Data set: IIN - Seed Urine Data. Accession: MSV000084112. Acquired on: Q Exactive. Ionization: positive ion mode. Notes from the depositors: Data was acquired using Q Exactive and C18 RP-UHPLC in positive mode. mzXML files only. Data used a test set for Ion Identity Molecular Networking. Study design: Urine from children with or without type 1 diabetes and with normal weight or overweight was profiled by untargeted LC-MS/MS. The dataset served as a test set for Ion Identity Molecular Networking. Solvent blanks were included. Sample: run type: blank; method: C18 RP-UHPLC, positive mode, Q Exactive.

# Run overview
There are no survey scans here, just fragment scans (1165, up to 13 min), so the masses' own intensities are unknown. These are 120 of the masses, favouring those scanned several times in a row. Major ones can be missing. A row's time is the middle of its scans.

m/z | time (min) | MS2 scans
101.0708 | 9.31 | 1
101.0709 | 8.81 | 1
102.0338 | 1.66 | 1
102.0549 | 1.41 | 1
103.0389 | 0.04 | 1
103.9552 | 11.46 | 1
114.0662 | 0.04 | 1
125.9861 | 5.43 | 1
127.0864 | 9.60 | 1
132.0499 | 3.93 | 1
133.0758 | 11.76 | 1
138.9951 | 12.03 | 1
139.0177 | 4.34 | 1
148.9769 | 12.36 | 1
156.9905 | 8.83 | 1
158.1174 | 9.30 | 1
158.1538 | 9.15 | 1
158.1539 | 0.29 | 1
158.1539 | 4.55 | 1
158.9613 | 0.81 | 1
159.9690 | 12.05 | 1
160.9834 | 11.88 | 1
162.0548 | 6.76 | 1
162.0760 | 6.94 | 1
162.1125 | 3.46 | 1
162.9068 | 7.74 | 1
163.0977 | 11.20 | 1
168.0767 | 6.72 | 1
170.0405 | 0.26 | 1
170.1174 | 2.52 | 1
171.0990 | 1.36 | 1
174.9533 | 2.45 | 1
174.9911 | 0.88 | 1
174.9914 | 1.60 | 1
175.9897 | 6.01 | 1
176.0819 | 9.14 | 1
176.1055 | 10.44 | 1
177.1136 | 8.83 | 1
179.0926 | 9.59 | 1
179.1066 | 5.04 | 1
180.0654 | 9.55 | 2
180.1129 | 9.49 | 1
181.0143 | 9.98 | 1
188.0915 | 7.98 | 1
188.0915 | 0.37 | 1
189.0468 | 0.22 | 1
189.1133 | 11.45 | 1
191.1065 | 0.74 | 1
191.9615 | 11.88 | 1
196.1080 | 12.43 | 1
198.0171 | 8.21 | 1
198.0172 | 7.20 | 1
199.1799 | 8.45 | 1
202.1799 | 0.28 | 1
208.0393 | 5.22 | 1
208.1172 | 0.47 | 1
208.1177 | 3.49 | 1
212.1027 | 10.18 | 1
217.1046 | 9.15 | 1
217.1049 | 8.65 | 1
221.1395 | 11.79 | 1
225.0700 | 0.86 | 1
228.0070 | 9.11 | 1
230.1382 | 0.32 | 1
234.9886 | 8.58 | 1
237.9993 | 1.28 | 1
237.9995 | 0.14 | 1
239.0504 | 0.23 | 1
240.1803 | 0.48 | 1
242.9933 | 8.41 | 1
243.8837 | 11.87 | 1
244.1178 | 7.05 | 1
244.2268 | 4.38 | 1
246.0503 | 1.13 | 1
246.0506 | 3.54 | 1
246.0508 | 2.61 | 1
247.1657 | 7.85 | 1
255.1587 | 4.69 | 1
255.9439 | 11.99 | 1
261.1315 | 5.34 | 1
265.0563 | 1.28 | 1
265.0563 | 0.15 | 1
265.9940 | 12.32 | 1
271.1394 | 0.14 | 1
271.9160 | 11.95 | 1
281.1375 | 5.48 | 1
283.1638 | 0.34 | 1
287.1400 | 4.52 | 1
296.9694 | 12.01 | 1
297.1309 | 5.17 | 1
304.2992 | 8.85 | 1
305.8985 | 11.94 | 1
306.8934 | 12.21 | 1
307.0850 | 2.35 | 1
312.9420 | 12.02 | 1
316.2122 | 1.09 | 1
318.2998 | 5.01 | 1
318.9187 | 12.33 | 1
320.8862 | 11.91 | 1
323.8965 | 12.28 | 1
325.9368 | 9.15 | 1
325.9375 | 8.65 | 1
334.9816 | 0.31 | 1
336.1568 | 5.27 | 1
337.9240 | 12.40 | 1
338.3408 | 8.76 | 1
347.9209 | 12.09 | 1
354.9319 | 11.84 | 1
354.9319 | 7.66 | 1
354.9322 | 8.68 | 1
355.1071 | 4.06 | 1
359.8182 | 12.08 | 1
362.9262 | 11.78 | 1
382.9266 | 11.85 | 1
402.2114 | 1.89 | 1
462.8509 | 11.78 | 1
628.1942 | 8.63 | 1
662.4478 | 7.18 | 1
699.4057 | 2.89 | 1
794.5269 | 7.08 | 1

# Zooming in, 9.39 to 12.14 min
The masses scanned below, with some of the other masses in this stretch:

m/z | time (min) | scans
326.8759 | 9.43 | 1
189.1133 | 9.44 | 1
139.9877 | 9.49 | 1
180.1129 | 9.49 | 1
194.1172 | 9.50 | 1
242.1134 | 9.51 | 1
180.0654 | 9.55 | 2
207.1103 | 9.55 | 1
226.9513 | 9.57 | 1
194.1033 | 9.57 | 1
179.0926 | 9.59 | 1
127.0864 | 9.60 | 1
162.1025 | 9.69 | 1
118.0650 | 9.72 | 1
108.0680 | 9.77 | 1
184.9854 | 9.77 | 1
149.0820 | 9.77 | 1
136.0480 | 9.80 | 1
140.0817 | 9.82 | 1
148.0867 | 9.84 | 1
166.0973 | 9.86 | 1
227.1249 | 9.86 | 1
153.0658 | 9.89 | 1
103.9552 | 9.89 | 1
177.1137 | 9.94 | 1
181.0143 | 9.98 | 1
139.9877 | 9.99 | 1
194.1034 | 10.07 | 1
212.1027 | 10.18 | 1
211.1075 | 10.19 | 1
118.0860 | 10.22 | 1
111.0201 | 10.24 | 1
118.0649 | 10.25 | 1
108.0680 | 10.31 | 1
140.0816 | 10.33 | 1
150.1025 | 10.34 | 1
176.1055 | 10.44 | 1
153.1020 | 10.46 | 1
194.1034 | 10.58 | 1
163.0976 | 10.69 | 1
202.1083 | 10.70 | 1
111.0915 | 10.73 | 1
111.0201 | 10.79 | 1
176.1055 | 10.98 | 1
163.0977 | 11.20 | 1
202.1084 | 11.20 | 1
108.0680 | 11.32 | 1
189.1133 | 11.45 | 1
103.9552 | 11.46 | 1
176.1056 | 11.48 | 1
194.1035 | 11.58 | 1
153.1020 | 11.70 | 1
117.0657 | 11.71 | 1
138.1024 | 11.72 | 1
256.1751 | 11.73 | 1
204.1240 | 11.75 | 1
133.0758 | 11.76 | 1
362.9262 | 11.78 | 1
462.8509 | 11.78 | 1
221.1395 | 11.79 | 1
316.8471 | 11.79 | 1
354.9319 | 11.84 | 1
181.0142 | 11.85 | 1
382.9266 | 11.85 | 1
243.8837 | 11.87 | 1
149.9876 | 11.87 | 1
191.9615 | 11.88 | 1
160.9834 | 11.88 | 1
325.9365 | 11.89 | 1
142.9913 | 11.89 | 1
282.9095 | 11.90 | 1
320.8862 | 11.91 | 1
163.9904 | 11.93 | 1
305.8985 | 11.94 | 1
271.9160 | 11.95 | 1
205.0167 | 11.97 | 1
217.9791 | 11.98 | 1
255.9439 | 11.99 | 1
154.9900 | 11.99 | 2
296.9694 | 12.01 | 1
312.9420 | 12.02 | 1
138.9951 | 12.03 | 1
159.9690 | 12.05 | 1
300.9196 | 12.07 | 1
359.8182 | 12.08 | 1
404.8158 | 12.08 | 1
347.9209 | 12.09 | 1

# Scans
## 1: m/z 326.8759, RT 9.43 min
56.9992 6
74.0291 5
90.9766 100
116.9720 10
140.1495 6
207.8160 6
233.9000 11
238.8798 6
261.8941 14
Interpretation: Reads as inorganic or metal-containing ion. (p = 0.80)

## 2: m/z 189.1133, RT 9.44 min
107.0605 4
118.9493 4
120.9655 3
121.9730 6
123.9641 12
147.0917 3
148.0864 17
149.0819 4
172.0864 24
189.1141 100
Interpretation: Composition C10H13N4+; not identified further. This scan alone may not settle the call. (p = 0.97).
Peak assignments:
- m/z 189.1141 C10H13N4+ precursor
- m/z 172.0864 C10H10N3+ loss of NH3
- m/z 149.0819 C7H9N4+ loss of C3H4
- m/z 148.0864 C8H10N3+ loss of C2H3N
- m/z 147.0917 C9H11N2+ loss of CH2N2
- m/z 107.0605 C6H7N2+ loss of C4H6N2

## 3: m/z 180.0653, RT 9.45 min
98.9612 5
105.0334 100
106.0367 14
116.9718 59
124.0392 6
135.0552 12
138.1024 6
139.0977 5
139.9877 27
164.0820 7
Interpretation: Composition C9H10NO3+; not identified further.

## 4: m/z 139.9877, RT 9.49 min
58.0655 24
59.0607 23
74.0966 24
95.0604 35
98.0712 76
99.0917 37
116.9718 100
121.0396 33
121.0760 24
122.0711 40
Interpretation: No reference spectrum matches. No formula scored well.

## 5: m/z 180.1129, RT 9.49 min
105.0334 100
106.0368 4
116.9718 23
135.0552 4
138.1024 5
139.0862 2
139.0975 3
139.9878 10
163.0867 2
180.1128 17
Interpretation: Ion C9H14N3O+, likely [M+H]+ of C9H13N3O; structure open. (p = 0.84).
Peak assignments:
- m/z 180.1128 C9H14N3O+ precursor
- m/z 138.1024 C7H12N3+ loss of C2H2O
- m/z 135.0552 C7H7N2O+ loss of C2H7N
- m/z 105.0334 C7H5O+ loss of C2H9N3

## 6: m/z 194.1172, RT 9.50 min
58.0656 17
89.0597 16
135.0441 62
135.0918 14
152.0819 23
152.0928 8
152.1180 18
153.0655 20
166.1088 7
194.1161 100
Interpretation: Ion C11H16NO2+, likely [M+H]+ of C11H15NO2; structure open. This scan alone may not settle the call. (p = 0.78).
Peak assignments:
- m/z 194.1161 C11H16NO2+ precursor
- m/z 135.0441 C8H7O2+ loss of C3H9N
- m/z 58.0656 C3H8N+ loss of C8H8O2

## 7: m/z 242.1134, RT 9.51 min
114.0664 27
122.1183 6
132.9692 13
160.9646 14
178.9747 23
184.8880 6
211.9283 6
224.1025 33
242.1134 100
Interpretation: Tentative composition C10H16N3O4+. This scan alone may not settle the call.

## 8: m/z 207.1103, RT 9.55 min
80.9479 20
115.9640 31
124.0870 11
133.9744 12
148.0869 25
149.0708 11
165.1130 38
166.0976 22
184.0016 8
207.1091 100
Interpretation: Tentative composition C9H16N2NaO2+. Another ion of the same compound would help confirm this.

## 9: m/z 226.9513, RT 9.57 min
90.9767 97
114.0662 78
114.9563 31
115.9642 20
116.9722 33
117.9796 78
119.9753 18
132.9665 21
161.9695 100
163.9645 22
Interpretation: Reads as salt cluster ion. (p = 0.80)

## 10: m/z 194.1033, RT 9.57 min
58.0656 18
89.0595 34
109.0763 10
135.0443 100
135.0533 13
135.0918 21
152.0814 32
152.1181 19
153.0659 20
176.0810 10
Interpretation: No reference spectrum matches. No formula scored well. Fragments with one fitting formula: 153.0659 C7H9N2O2+, 152.0814 C7H10N3O+, 135.0918 C8H11N2+, 109.0763 C6H9N2+, 89.0595 C4H9O2+, 58.0656 C3H8N+. Commonly read as 89.0595 (polyethylene glycol unit), though other structures fit.

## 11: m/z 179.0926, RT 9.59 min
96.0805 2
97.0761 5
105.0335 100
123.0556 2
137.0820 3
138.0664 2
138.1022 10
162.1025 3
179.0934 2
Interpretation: Tentative composition C8H11N4O+. This scan alone may not settle the call. (p = 0.81).
Peak assignments:
- m/z 179.0934 C8H11N4O+ precursor
- m/z 97.0761 C5H9N2+ loss of C3H2N2O

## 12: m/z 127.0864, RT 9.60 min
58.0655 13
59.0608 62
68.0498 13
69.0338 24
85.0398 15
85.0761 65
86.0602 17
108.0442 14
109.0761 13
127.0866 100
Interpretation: Composition C6H11N2O+; not identified further. (p = 1.00).
Peak assignments:
- m/z 127.0866 C6H11N2O+ precursor
- m/z 109.0761 C6H9N2+ loss of H2O
- m/z 86.0602 C4H8NO+ loss of C2H3N
- m/z 85.0761 C4H9N2+ loss of C2H2O
- m/z 85.0398 C3H5N2O+ loss of C3H6
- m/z 69.0338 C4H5O+ loss of C2H6N2
- m/z 68.0498 C4H6N+ loss of C2H5NO
- m/z 59.0608 C2H7N2+ loss of C4H4O
- m/z 58.0655 C3H8N+ loss of C3H3NO

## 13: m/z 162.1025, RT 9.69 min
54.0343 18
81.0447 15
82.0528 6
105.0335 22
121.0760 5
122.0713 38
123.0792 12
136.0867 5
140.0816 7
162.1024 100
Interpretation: Composition C9H12N3+; not identified further. (p = 0.99).
Peak assignments:
- m/z 162.1024 C9H12N3+ precursor
- m/z 136.0867 C7H10N3+ loss of C2H2
- m/z 123.0792 C6H9N3+•
- m/z 122.0713 C6H8N3+ loss of C3H4
- m/z 121.0760 C7H9N2+ loss of C2H3N
- m/z 81.0447 C4H5N2+ loss of C5H7N
- m/z 54.0343 C3H4N+ loss of C6H8N2

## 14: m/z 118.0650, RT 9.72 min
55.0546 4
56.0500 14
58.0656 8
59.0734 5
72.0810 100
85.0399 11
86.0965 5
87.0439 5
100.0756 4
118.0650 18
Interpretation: Composition C8H8N+; not identified further. This scan alone may not settle the call.

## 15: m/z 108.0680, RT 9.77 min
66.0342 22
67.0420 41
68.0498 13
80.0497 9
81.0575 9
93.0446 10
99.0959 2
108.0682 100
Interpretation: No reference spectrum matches. No formula scored well. Precursor loses HCN to 81.0575. Fragments with one fitting formula: 93.0446 C5H5N2+, 80.0497 C5H6N+, 68.0498 C4H6N+, 66.0342 C4H4N+.

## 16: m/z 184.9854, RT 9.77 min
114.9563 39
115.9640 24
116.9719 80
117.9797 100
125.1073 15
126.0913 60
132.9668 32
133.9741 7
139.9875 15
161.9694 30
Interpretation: Reads as inorganic or metal-containing ion. (p = 0.80)

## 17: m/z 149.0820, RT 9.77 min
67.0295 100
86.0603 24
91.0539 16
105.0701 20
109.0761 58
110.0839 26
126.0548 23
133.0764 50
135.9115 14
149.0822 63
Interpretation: Composition C7H9N4+; not identified further.

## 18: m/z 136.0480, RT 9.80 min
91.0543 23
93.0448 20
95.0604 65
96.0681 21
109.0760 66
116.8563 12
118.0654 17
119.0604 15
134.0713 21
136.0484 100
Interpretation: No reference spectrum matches. No formula scored well.

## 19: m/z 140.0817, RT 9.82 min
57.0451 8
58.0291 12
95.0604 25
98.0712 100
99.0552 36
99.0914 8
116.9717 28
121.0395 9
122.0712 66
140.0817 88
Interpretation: Composition C6H10N3O+; not identified further. (p = 1.00).
Peak assignments:
- m/z 140.0817 C6H10N3O+ precursor
- m/z 122.0712 C6H8N3+ loss of H2O
- m/z 99.0552 C4H7N2O+ loss of C2H3N
- m/z 98.0712 C4H8N3+ loss of C2H2O
- m/z 95.0604 C5H7N2+ loss of CH3NO
- m/z 58.0291 C2H4NO+ loss of C4H6N2
- m/z 57.0451 C2H5N2+ loss of C4H5NO

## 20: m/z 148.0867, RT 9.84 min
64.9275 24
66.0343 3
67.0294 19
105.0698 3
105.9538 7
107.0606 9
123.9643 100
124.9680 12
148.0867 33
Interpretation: Tentative composition C8H10N3+. Some main peaks are unassigned, so the spectrum may be mixed.

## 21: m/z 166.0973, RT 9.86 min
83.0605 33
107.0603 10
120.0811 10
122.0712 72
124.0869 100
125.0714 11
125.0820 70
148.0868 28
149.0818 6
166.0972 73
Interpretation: Ion C8H12N3O+, likely [M+H]+ of C8H11N3O; structure open. (p = 0.87).
Ranked candidates for C8H11N3O [M+H]+:
- N-[(2-methylpyrimidin-4-yl)methyl]acetamide, CC(=O)NCc1ccnc(C)n1 (0.05)
- CC(=O)Cc1cnc(C)nc1N (in silico) (0.05)
- Cc1ncc(CCC=O)c(N)n1 (in silico) (0.03)
- none of these (0.87)
Peak assignments:
- m/z 166.0972 C8H12N3O+ precursor
- m/z 148.0868 C8H10N3+ loss of H2O
- m/z 125.0714 C6H9N2O+ loss of C2H3N
- m/z 124.0869 C6H10N3+ loss of C2H2O
- m/z 122.0712 C6H8N3+ loss of C2H4O
- m/z 107.0603 C6H7N2+ loss of C2H5NO
- m/z 83.0605 C4H7N2+ loss of C4H5NO

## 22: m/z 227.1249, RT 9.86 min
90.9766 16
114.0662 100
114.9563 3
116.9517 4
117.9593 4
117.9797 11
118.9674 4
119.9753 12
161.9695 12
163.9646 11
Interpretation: Reads as inorganic or metal-containing ion. (p = 0.80)

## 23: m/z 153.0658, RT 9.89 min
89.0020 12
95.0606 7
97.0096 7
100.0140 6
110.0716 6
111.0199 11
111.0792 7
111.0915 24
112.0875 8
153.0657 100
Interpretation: Tentative composition C7H9N2O2+.

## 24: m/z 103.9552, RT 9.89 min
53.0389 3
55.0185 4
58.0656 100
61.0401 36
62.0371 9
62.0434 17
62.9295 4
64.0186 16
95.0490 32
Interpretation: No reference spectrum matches. No formula scored well.

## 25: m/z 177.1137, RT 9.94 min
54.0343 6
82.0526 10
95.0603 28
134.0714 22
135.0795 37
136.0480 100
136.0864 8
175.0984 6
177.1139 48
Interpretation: Tentative composition C9H13N4+.

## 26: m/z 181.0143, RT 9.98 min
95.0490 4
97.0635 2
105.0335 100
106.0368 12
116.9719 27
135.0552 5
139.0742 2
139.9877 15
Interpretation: Reads as inorganic or metal-containing ion. (p = 0.80)

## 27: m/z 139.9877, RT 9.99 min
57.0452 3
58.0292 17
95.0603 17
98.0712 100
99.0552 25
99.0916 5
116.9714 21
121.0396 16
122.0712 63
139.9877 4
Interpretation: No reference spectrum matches. No formula scored well.

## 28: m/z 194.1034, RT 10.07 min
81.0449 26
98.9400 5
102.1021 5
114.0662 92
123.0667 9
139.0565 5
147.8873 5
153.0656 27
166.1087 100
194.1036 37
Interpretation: Composition C8H12N5O+; not identified further. (p = 0.96).
Peak assignments:
- m/z 194.1036 C8H12N5O+ precursor
- m/z 166.1087 C7H12N5+ loss of CO
- m/z 123.0667 C5H7N4+ loss of C3H5NO
- m/z 114.0662 C4H8N3O+ loss of C4H4N2
- m/z 81.0449 C4H5N2+ loss of C4H7N3O

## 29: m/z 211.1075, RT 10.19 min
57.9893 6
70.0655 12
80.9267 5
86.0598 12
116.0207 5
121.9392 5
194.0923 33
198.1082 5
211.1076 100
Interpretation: Composition C10H15N2O3+; not identified further. This scan alone may not settle the call.

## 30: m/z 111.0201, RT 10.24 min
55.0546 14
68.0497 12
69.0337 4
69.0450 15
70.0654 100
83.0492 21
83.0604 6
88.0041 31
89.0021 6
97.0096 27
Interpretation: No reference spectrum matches. No formula scored well.

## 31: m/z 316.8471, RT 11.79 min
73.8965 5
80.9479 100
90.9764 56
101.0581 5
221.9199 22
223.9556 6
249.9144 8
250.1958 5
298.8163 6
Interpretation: Reads as inorganic or metal-containing ion. (p = 0.80)

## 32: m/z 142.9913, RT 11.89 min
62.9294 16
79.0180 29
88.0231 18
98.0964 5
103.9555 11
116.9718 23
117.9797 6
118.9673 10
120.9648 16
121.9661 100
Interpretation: Reads as inorganic or metal-containing ion. (p = 0.80)

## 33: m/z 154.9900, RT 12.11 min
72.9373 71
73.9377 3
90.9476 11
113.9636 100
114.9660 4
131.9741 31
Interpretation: Reads as inorganic or metal-containing ion. (p = 0.80)

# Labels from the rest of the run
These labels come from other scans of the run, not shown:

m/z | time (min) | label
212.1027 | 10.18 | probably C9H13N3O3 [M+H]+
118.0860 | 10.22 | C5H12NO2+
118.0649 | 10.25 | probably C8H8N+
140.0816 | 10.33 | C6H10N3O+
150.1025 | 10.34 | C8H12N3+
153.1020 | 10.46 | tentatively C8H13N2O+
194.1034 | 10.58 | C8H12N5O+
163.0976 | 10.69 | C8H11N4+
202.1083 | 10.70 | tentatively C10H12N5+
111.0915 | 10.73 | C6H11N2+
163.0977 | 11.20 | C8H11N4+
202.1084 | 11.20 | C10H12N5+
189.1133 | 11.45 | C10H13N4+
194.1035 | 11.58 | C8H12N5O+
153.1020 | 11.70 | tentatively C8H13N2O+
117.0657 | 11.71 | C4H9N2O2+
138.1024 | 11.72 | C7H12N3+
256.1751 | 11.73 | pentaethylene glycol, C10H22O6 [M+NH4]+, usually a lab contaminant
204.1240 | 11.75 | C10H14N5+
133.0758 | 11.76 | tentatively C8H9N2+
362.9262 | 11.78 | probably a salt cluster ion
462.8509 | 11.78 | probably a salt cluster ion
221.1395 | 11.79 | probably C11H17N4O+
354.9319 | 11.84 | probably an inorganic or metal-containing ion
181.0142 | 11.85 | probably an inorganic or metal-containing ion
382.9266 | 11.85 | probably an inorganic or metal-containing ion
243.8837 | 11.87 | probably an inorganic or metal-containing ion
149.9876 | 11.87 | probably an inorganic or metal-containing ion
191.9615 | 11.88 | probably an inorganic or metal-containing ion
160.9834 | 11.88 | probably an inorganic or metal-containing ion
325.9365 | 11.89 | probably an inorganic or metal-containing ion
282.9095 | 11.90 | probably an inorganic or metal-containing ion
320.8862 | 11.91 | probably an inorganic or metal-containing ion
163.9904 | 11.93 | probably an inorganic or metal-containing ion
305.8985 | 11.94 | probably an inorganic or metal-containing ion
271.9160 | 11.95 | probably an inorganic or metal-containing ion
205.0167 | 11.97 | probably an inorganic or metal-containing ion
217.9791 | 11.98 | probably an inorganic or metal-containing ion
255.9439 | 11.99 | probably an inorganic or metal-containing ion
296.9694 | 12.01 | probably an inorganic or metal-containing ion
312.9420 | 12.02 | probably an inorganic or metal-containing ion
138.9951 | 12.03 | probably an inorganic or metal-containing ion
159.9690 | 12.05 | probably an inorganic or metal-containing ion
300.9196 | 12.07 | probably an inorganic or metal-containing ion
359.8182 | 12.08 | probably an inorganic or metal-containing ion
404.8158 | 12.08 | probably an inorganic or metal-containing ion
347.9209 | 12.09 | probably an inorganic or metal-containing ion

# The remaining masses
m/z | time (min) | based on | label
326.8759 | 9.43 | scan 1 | probably an inorganic or metal-containing ion
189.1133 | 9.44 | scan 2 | probably C10H13N4+
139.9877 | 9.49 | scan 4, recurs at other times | not assigned (perhaps background, or a peak's tail)
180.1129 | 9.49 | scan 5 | probably C9H13N3O [M+H]+
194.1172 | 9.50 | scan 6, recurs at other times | probably C11H15NO2 [M+H]+ (perhaps background, or a peak's tail)
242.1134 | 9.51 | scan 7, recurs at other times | tentatively C10H16N3O4+ (perhaps background, or a peak's tail)
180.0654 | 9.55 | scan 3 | probably C9H10NO3+
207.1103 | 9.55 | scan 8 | tentatively C9H16N2NaO2+
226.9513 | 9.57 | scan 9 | probably a salt cluster ion
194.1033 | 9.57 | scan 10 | not assigned
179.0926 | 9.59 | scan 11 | tentatively C8H11N4O+
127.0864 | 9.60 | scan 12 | C6H11N2O+
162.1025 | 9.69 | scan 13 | C9H12N3+
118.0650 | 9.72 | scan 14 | probably C8H8N+
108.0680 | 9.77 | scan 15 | not assigned
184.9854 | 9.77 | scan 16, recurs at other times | probably an inorganic or metal-containing ion (perhaps background, or a peak's tail)
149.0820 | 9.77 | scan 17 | probably C7H9N4+
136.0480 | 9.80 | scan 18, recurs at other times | not assigned (perhaps background, or a peak's tail)
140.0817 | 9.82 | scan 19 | C6H10N3O+
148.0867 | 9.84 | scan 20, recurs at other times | tentatively C8H10N3+ (the spectrum may be mixed) (perhaps background, or a peak's tail)
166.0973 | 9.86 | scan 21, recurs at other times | probably C8H11N3O [M+H]+ (perhaps background, or a peak's tail)
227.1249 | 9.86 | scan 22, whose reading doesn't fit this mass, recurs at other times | not assigned (perhaps background, or a peak's tail)
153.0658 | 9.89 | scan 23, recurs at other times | tentatively C7H9N2O2+ (perhaps background, or a peak's tail)
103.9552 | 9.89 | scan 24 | not assigned
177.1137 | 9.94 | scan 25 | tentatively C9H13N4+
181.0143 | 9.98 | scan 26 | probably an inorganic or metal-containing ion
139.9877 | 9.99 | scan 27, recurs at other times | not assigned (perhaps background, or a peak's tail)
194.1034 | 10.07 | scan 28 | C8H12N5O+
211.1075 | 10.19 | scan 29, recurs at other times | probably C10H15N2O3+ (perhaps background, or a peak's tail)
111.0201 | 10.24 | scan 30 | not assigned
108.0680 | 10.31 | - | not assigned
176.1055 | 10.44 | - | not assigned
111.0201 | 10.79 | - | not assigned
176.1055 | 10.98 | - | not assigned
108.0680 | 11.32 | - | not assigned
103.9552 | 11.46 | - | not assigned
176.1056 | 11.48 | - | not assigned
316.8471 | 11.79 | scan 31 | probably an inorganic or metal-containing ion
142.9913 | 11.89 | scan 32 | probably an inorganic or metal-containing ion
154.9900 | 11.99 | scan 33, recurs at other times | probably an inorganic or metal-containing ion (perhaps background, or a peak's tail)